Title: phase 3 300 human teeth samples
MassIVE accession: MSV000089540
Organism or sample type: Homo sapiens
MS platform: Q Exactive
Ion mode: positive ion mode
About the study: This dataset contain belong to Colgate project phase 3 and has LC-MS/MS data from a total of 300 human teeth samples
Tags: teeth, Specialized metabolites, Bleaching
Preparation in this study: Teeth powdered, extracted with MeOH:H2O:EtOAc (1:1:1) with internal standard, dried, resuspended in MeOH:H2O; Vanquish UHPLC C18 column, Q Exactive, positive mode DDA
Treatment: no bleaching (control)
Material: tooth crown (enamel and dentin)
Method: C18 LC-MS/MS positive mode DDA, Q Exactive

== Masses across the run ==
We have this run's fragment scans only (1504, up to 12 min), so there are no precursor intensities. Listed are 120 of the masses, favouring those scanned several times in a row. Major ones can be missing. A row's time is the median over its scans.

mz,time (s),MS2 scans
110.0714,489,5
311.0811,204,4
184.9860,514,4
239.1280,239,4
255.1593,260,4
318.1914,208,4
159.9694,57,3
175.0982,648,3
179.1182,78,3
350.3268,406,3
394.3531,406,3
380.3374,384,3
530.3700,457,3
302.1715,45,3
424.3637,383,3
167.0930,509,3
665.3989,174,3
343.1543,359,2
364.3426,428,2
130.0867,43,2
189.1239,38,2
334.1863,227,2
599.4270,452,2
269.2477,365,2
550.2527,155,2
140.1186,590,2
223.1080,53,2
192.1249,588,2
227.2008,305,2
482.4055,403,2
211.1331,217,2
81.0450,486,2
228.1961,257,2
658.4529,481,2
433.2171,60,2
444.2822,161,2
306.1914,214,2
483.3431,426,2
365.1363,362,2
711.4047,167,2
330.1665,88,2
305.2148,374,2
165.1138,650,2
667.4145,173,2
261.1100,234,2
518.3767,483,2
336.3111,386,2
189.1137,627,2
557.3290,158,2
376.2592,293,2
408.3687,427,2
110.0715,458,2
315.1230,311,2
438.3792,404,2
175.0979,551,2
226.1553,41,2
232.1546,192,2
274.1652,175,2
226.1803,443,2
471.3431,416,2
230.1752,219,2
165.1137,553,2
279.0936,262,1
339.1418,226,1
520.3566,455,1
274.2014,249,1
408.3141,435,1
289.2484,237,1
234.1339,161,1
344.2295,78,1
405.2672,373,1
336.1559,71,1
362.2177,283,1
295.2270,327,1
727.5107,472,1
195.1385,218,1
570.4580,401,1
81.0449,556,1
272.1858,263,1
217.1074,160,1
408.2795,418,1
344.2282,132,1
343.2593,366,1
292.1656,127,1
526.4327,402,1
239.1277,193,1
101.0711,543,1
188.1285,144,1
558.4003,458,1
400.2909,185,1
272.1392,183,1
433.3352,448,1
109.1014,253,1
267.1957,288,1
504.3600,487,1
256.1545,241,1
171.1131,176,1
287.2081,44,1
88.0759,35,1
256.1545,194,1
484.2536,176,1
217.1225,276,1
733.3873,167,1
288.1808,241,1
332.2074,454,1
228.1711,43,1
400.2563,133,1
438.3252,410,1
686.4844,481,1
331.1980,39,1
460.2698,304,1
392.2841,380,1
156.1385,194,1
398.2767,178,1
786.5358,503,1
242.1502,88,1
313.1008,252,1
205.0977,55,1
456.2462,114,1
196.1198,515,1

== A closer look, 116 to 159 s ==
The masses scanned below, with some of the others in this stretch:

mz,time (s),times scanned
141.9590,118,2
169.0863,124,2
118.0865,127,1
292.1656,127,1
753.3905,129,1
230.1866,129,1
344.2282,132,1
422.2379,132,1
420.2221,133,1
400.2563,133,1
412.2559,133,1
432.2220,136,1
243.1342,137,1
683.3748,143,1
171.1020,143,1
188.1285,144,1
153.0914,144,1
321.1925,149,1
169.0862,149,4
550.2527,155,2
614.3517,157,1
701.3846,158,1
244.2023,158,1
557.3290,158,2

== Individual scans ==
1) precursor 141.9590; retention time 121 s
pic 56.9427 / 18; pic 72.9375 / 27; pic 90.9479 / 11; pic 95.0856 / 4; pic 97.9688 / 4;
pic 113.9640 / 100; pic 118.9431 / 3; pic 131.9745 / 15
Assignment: Reads as inorganic or metal-containing ion.

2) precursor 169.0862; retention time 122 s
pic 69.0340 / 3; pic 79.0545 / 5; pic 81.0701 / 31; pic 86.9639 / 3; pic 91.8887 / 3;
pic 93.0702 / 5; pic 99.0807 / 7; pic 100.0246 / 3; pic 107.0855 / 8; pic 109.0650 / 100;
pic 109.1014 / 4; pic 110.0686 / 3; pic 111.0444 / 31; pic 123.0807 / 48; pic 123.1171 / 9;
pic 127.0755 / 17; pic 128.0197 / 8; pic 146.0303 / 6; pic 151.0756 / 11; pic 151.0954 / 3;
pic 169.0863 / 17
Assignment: Likely formula C9H12O3 ([M+H]+, ion C9H13O3+).
Annotated peaks:
- 79.0545 C6H7+
- 81.0701 C6H9+
- 93.0702 C7H9+
- 99.0807 C6H11O+
- 107.0855 C8H11+
- 109.0650 C7H9O+
- 111.0444 C6H7O2+
- 123.0807 C8H11O+
- 127.0755 C7H11O2+
- 151.0756 C9H11O2+
- 169.0863 precursor
Chance of each structure for C9H12O3 [M+H]+:
- 3-methyl-2-(3-oxobutyl)-2H-furan-5-one, CC(=O)CCC1OC(=O)C=C1C, p=0.13
- 3,5-dimethyl-5-(2-oxopropyl)furan-2-one, CC(=O)CC1(C)C=C(C)C(=O)O1, p=0.05
- CC(=O)CCC1=C(C)COC1=O (in silico), p=0.04
- not listed, p=0.78

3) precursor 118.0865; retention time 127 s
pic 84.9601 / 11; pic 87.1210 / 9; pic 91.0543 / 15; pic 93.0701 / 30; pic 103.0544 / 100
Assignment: Composition C5H12NO2+; not identified further. Some main peaks are unassigned, so the spectrum may be mixed.

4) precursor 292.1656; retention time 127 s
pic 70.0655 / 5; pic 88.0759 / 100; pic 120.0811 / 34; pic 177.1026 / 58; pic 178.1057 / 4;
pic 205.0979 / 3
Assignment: Composition C15H22N3O3+; not identified further. Class: Carboxylic acids and derivatives.
Annotated peaks:
- 70.0655 C4H8N+
- 88.0759 C4H10NO+
- 120.0811 C8H10N+
- 177.1026 C10H13N2O+

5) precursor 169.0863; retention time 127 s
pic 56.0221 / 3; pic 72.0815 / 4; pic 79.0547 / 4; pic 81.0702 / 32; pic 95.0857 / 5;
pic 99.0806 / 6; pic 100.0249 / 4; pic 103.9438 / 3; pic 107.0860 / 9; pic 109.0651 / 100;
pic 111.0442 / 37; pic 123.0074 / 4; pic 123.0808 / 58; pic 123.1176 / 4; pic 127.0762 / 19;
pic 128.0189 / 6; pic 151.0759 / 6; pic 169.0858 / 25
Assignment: Likely formula C9H12O3 ([M+H]+, ion C9H13O3+).
Annotated peaks:
- 81.0702 C6H9+
- 95.0857 C7H11+
- 99.0806 C6H11O+
- 107.0860 C8H11+
- 109.0651 C7H9O+
- 111.0442 C6H7O2+
- 123.0808 C8H11O+
- 127.0762 C7H11O2+
- 151.0759 C9H11O2+
- 169.0858 precursor
Chance of each structure for C9H12O3 [M+H]+:
- 3-methyl-2-(3-oxobutyl)-2H-furan-5-one, CC(=O)CCC1OC(=O)C=C1C, p=0.40
- 3,5-dimethyl-5-(2-oxopropyl)furan-2-one, CC(=O)CC1(C)C=C(C)C(=O)O1, p=0.10
- CC(=O)CCC1=C(C)COC1=O (in silico), p=0.05
- not listed, p=0.45

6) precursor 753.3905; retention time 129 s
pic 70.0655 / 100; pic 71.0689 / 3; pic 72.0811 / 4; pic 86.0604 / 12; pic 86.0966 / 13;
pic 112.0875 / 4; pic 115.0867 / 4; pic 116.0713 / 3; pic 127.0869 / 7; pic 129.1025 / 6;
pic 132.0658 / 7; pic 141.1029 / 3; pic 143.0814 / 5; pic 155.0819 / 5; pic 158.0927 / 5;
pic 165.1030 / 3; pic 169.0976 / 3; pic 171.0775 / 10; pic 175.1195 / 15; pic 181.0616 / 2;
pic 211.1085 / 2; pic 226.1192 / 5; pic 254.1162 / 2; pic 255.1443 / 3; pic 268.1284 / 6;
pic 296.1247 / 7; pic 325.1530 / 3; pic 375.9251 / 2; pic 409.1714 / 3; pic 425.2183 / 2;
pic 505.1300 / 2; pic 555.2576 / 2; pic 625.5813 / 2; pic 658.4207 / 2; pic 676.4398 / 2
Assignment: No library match. No formula scored well. Fragments with one fitting formula: 155.0819 C7H11N2O2+, 132.0658 C5H10NO3+, 129.1025 C6H13N2O+, 127.0869 C6H11N2O+, 86.0966 C5H12N+, 86.0604 C4H8NO+, 70.0655 C4H8N+. Commonly read as 70.0655 (proline immonium), though other structures fit.

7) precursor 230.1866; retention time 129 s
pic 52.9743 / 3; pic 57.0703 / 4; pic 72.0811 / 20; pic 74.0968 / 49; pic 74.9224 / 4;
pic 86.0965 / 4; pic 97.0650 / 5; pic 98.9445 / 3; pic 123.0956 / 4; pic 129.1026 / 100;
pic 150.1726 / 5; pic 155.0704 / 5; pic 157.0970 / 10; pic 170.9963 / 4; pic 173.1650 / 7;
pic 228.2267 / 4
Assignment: Likely formula C11H23N3O2 ([M+H]+, ion C11H24N3O2+). Class: Carboxylic acids and derivatives.
Annotated peaks:
- 57.0703 C4H9+
- 72.0811 C4H10N+
- 74.0968 C4H12N+
- 86.0965 C5H12N+
- 97.0650 C6H9O+
- 129.1026 C6H13N2O+
- 157.0970 C7H13N2O2+
- 173.1650 C9H21N2O+
Chance of each structure for C11H23N3O2 [M+H]+:
- CC(C)CNC(=O)C(NC(=O)CN)C(C)C (in silico), p=0.14
- not listed, p=0.86

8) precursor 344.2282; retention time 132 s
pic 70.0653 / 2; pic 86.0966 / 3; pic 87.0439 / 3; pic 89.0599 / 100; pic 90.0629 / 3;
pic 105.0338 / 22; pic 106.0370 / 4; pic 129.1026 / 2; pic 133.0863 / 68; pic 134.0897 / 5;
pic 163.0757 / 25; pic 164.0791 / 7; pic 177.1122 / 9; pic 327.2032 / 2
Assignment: [M+NH4]+ of C14H30O8, probably heptaethylene glycol, OCCOCCOCCOCCOCCOCCOCCO. Class: Organooxygen compounds.
Annotated peaks:
- 89.0599 C4H9O2+ from *CCOCCO
- 105.0338 C7H5O+
- 133.0863 C6H13O3+ from *CCOCCOCCO
- 163.0757 C10H11O2+
- 177.1122 C8H17O4+ from *CCOCCOCCOCCO
Chance of each structure for C14H30O8 [M+NH4]+:
- heptaethylene glycol, OCCOCCOCCOCCOCCOCCOCCO, p=0.87
- not listed, p=0.13

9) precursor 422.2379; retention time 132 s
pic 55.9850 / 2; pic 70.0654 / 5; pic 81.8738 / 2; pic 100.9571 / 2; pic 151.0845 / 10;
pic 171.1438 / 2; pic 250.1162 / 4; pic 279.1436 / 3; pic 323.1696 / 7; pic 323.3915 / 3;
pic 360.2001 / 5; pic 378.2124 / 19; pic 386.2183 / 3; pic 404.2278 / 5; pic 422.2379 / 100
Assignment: Ion formula probably C18H33N5NaO5+.
Annotated peaks:
- 70.0654 C4H8N+
- 151.0845 C6H12N2NaO+
- 279.1436 C11H20N4NaO3+
- 323.1696 C13H24N4NaO4+
- 360.2001 C16H27N5NaO3+
- 378.2124 C16H29N5NaO4+
- 404.2278 C18H31N5NaO4+
- 422.2379 precursor

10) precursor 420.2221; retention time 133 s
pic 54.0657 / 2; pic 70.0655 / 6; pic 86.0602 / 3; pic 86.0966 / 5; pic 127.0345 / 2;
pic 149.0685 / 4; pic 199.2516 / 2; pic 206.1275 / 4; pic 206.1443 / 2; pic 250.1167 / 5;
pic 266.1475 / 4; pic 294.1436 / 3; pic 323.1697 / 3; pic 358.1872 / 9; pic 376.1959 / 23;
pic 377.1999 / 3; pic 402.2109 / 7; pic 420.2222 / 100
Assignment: Ion formula probably C18H31N5NaO5+.
Annotated peaks:
- 70.0655 C4H8N+
- 86.0602 C4H8NO+
- 86.0966 C5H12N+
- 149.0685 C6H10N2NaO+
- 206.1275 C9H17N3NaO+
- 250.1167 C10H17N3NaO3+
- 294.1436 C12H21N3NaO4+
- 323.1697 C13H24N4NaO4+
- 376.1959 C16H27N5NaO4+
- 402.2109 C18H29N5NaO4+
- 420.2222 precursor

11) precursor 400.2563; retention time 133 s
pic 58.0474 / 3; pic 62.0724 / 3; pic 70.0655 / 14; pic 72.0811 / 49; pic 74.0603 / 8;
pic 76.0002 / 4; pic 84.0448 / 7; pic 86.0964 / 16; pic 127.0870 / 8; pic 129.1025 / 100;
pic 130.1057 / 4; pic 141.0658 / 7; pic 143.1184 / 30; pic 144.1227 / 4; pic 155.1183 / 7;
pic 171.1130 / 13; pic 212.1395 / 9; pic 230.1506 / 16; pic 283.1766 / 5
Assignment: Ion formula probably C18H34N5O5+.
Annotated peaks:
- 70.0655 C4H8N+
- 72.0811 C4H10N+
- 74.0603 C3H8NO+
- 84.0448 C4H6NO+
- 86.0964 C5H12N+
- 127.0870 C6H11N2O+
- 129.1025 C6H13N2O+
- 141.0658 C6H9N2O2+
- 143.1184 C7H15N2O+
- 155.1183 C8H15N2O+
- 171.1130 C8H15N2O2+
- 212.1395 C10H18N3O2+
- 230.1506 C10H20N3O3+
- 283.1766 C13H23N4O3+

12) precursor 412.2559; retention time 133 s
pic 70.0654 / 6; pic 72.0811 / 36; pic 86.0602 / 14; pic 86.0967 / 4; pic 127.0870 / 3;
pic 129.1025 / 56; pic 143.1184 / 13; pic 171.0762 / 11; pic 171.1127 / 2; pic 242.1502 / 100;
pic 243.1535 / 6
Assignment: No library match. Ranked ion formulas (unconfirmed): C19H34N5O5+ 0.58. If right, neutral C19H33N5O5, [M+H]+. Under C19H34N5O5+: assigned ions: 242.1502 C11H20N3O3+, 171.0762 C7H11N2O3+, 143.1184 C7H15N2O+, 129.1025 C6H13N2O+, 86.0602 C4H8NO+, 72.0811 C4H10N+, 70.0654 C4H8N+.

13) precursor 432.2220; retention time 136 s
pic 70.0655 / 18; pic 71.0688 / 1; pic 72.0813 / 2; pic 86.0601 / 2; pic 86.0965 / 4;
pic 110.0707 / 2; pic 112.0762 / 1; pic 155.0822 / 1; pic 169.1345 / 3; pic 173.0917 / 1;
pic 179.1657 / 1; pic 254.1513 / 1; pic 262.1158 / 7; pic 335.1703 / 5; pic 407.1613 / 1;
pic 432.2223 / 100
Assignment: Ion formula probably C19H31N5NaO5+. This ion alone may not settle the call.
Annotated peaks:
- 70.0655 C4H8N+
- 72.0813 C4H10N+
- 86.0601 C4H8NO+
- 86.0965 C5H12N+
- 112.0762 C6H10NO+
- 155.0822 C7H11N2O2+
- 169.1345 C9H17N2O+
- 173.0917 C7H13N2O3+
- 262.1158 C8H16N5O5+
- 335.1703 C14H24N4NaO4+
- 432.2223 precursor

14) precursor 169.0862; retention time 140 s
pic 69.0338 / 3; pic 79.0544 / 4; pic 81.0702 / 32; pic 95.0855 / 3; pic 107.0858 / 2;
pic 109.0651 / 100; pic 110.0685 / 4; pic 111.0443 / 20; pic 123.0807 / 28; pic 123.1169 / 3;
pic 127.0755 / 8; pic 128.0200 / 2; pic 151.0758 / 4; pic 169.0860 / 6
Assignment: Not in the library, but it fragments like 4-hydroxy-3-methylbenzoic acid (Cc1cc(C(=O)O)ccc1O) offset by +16.0313 = +CH4. (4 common, 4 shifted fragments) So [M+H]+ of C9H12O3. The formula is firmer than the structure.
Annotated peaks:
- 79.0544 C6H7+
- 81.0702 C6H9+
- 95.0855 C7H11+
- 107.0858 C8H11+
- 109.0651 C7H9O+
- 111.0443 C6H7O2+
- 123.0807 C8H11O+
- 127.0755 C7H11O2+
- 151.0758 C9H11O2+
- 169.0860 precursor

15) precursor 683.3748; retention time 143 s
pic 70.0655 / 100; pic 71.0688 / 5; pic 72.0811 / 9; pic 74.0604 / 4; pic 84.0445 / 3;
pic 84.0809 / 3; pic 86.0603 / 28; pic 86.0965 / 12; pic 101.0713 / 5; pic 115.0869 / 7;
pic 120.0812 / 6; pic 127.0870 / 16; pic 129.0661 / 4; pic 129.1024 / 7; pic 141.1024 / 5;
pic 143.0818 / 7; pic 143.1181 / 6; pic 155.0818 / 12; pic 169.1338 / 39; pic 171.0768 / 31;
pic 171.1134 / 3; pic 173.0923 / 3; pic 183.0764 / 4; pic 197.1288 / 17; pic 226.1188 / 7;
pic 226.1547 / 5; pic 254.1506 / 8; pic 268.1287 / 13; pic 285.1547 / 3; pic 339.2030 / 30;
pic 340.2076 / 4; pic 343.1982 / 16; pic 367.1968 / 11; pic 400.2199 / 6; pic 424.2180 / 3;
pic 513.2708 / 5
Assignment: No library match. No formula scored well. Fragments with one fitting formula: 171.0768 C7H11N2O3+, 169.1338 C9H17N2O+, 155.0818 C7H11N2O2+, 143.1181 C7H15N2O+, 143.0818 C6H11N2O2+, 129.1024 C6H13N2O+, 127.0870 C6H11N2O+, 120.0812 C8H10N+, 115.0869 C5H11N2O+, 101.0713 C4H9N2O+, 86.0965 C5H12N+, 86.0603 C4H8NO+, 72.0811 C4H10N+, 70.0655 C4H8N+. Commonly read as 70.0655 (proline immonium), though other structures fit.

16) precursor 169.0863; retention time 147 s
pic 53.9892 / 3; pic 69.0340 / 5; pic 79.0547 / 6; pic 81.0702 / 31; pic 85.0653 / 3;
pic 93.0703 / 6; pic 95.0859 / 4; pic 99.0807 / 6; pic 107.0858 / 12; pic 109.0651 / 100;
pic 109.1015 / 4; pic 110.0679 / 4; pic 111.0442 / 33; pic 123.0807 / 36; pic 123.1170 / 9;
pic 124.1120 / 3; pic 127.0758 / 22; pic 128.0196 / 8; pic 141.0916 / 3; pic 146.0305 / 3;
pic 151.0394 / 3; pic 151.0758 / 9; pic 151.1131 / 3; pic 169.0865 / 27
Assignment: Likely formula C9H12O3 ([M+H]+, ion C9H13O3+).
Annotated peaks:
- 69.0340 C4H5O+
- 79.0547 C6H7+
- 81.0702 C6H9+
- 93.0703 C7H9+
- 99.0807 C6H11O+
- 107.0858 C8H11+
- 109.0651 C7H9O+
- 111.0442 C6H7O2+
- 123.0807 C8H11O+
- 127.0758 C7H11O2+
- 151.0758 C9H11O2+
- 169.0865 precursor
Chance of each structure for C9H12O3 [M+H]+:
- 3,5-dimethyl-5-(2-oxopropyl)furan-2-one, CC(=O)CC1(C)C=C(C)C(=O)O1, p=0.10
- 3-methyl-2-(3-oxobutyl)-2H-furan-5-one, CC(=O)CCC1OC(=O)C=C1C, p=0.08
- CC(=O)CC1(C)OC(C)=CC1=O (in silico), p=0.04
- not listed, p=0.78

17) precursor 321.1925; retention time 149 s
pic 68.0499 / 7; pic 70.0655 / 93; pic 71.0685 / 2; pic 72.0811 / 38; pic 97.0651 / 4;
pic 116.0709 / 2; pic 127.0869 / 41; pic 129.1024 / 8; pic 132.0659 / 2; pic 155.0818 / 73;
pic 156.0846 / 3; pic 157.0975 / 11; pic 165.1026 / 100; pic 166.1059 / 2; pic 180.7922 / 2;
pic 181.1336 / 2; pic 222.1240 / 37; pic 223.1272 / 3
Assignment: Ion formula probably C16H25N4O3+.
Annotated peaks:
- 68.0499 C4H6N+
- 70.0655 C4H8N+
- 72.0811 C4H10N+
- 127.0869 C6H11N2O+
- 129.1024 C6H13N2O+
- 155.0818 C7H11N2O2+
- 157.0975 C7H13N2O2+
- 165.1026 C9H13N2O+
- 222.1240 C11H16N3O2+

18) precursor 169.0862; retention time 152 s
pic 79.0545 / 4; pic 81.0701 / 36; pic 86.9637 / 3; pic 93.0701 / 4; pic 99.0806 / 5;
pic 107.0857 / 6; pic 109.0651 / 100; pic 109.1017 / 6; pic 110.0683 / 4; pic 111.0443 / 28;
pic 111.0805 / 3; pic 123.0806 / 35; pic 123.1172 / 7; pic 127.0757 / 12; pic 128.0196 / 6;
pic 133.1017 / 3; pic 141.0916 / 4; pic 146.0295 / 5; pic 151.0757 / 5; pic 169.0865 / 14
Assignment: Likely formula C9H12O3 ([M+H]+, ion C9H13O3+).
Annotated peaks:
- 81.0701 C6H9+
- 93.0701 C7H9+
- 99.0806 C6H11O+
- 107.0857 C8H11+
- 109.0651 C7H9O+
- 111.0443 C6H7O2+
- 123.0806 C8H11O+
- 127.0757 C7H11O2+
- 141.0916 C8H13O2+
- 151.0757 C9H11O2+
- 169.0865 precursor
Chance of each structure for C9H12O3 [M+H]+:
- 3-methyl-2-(3-oxobutyl)-2H-furan-5-one, CC(=O)CCC1OC(=O)C=C1C, p=0.13
- 3,5-dimethyl-5-(2-oxopropyl)furan-2-one, CC(=O)CC1(C)C=C(C)C(=O)O1, p=0.05
- CC(=O)CCC1=C(C)COC1=O (in silico), p=0.04
- not listed, p=0.78

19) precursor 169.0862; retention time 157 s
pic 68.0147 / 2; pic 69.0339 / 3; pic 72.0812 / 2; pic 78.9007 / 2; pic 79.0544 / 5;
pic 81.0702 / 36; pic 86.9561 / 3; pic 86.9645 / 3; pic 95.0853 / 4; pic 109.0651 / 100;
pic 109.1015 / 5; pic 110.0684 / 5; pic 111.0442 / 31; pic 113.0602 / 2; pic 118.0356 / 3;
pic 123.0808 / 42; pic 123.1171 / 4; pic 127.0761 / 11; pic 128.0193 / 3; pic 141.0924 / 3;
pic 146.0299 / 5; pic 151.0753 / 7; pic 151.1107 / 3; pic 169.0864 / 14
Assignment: Likely formula C9H12O3 ([M+H]+, ion C9H13O3+).
Annotated peaks:
- 79.0544 C6H7+
- 81.0702 C6H9+
- 109.0651 C7H9O+
- 111.0442 C6H7O2+
- 123.0808 C8H11O+
- 127.0761 C7H11O2+
- 151.0753 C9H11O2+
- 169.0864 precursor
Chance of each structure for C9H12O3 [M+H]+:
- 3,5-dimethyl-5-(2-oxopropyl)furan-2-one, CC(=O)CC1(C)C=C(C)C(=O)O1, p=0.10
- 3-methyl-2-(3-oxobutyl)-2H-furan-5-one, CC(=O)CCC1OC(=O)C=C1C, p=0.08
- CC(=O)CC1(C)OC(C)=CC1=O (in silico), p=0.04
- not listed, p=0.78

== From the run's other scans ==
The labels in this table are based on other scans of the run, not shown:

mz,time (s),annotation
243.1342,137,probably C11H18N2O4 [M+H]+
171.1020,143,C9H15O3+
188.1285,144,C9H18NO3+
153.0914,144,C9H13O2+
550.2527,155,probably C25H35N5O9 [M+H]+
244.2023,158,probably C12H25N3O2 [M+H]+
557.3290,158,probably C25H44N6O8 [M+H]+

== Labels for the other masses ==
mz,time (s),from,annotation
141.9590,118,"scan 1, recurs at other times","probably an inorganic or metal-containing ion (perhaps background, or a peak's tail)"
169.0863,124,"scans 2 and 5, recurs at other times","probably C9H12O3 [M+H]+ (perhaps background, or a peak's tail)"
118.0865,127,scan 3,probably C5H12NO2+ (the spectrum may be mixed)
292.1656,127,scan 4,C15H22N3O3+
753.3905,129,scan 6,not assigned
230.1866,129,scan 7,probably C11H23N3O2 [M+H]+
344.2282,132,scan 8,"likely heptaethylene glycol, C14H30O8 [M+NH4]+, usually a lab contaminant"
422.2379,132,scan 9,tentatively C18H33N5NaO5+
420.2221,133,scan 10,tentatively C18H31N5NaO5+
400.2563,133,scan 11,tentatively C18H34N5O5+
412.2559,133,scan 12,not assigned
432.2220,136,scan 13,tentatively C19H31N5NaO5+
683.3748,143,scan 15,not assigned
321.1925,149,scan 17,tentatively C16H25N4O3+
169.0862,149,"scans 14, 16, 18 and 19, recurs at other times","probably C9H12O3 [M+H]+ (perhaps background, or a peak's tail)"
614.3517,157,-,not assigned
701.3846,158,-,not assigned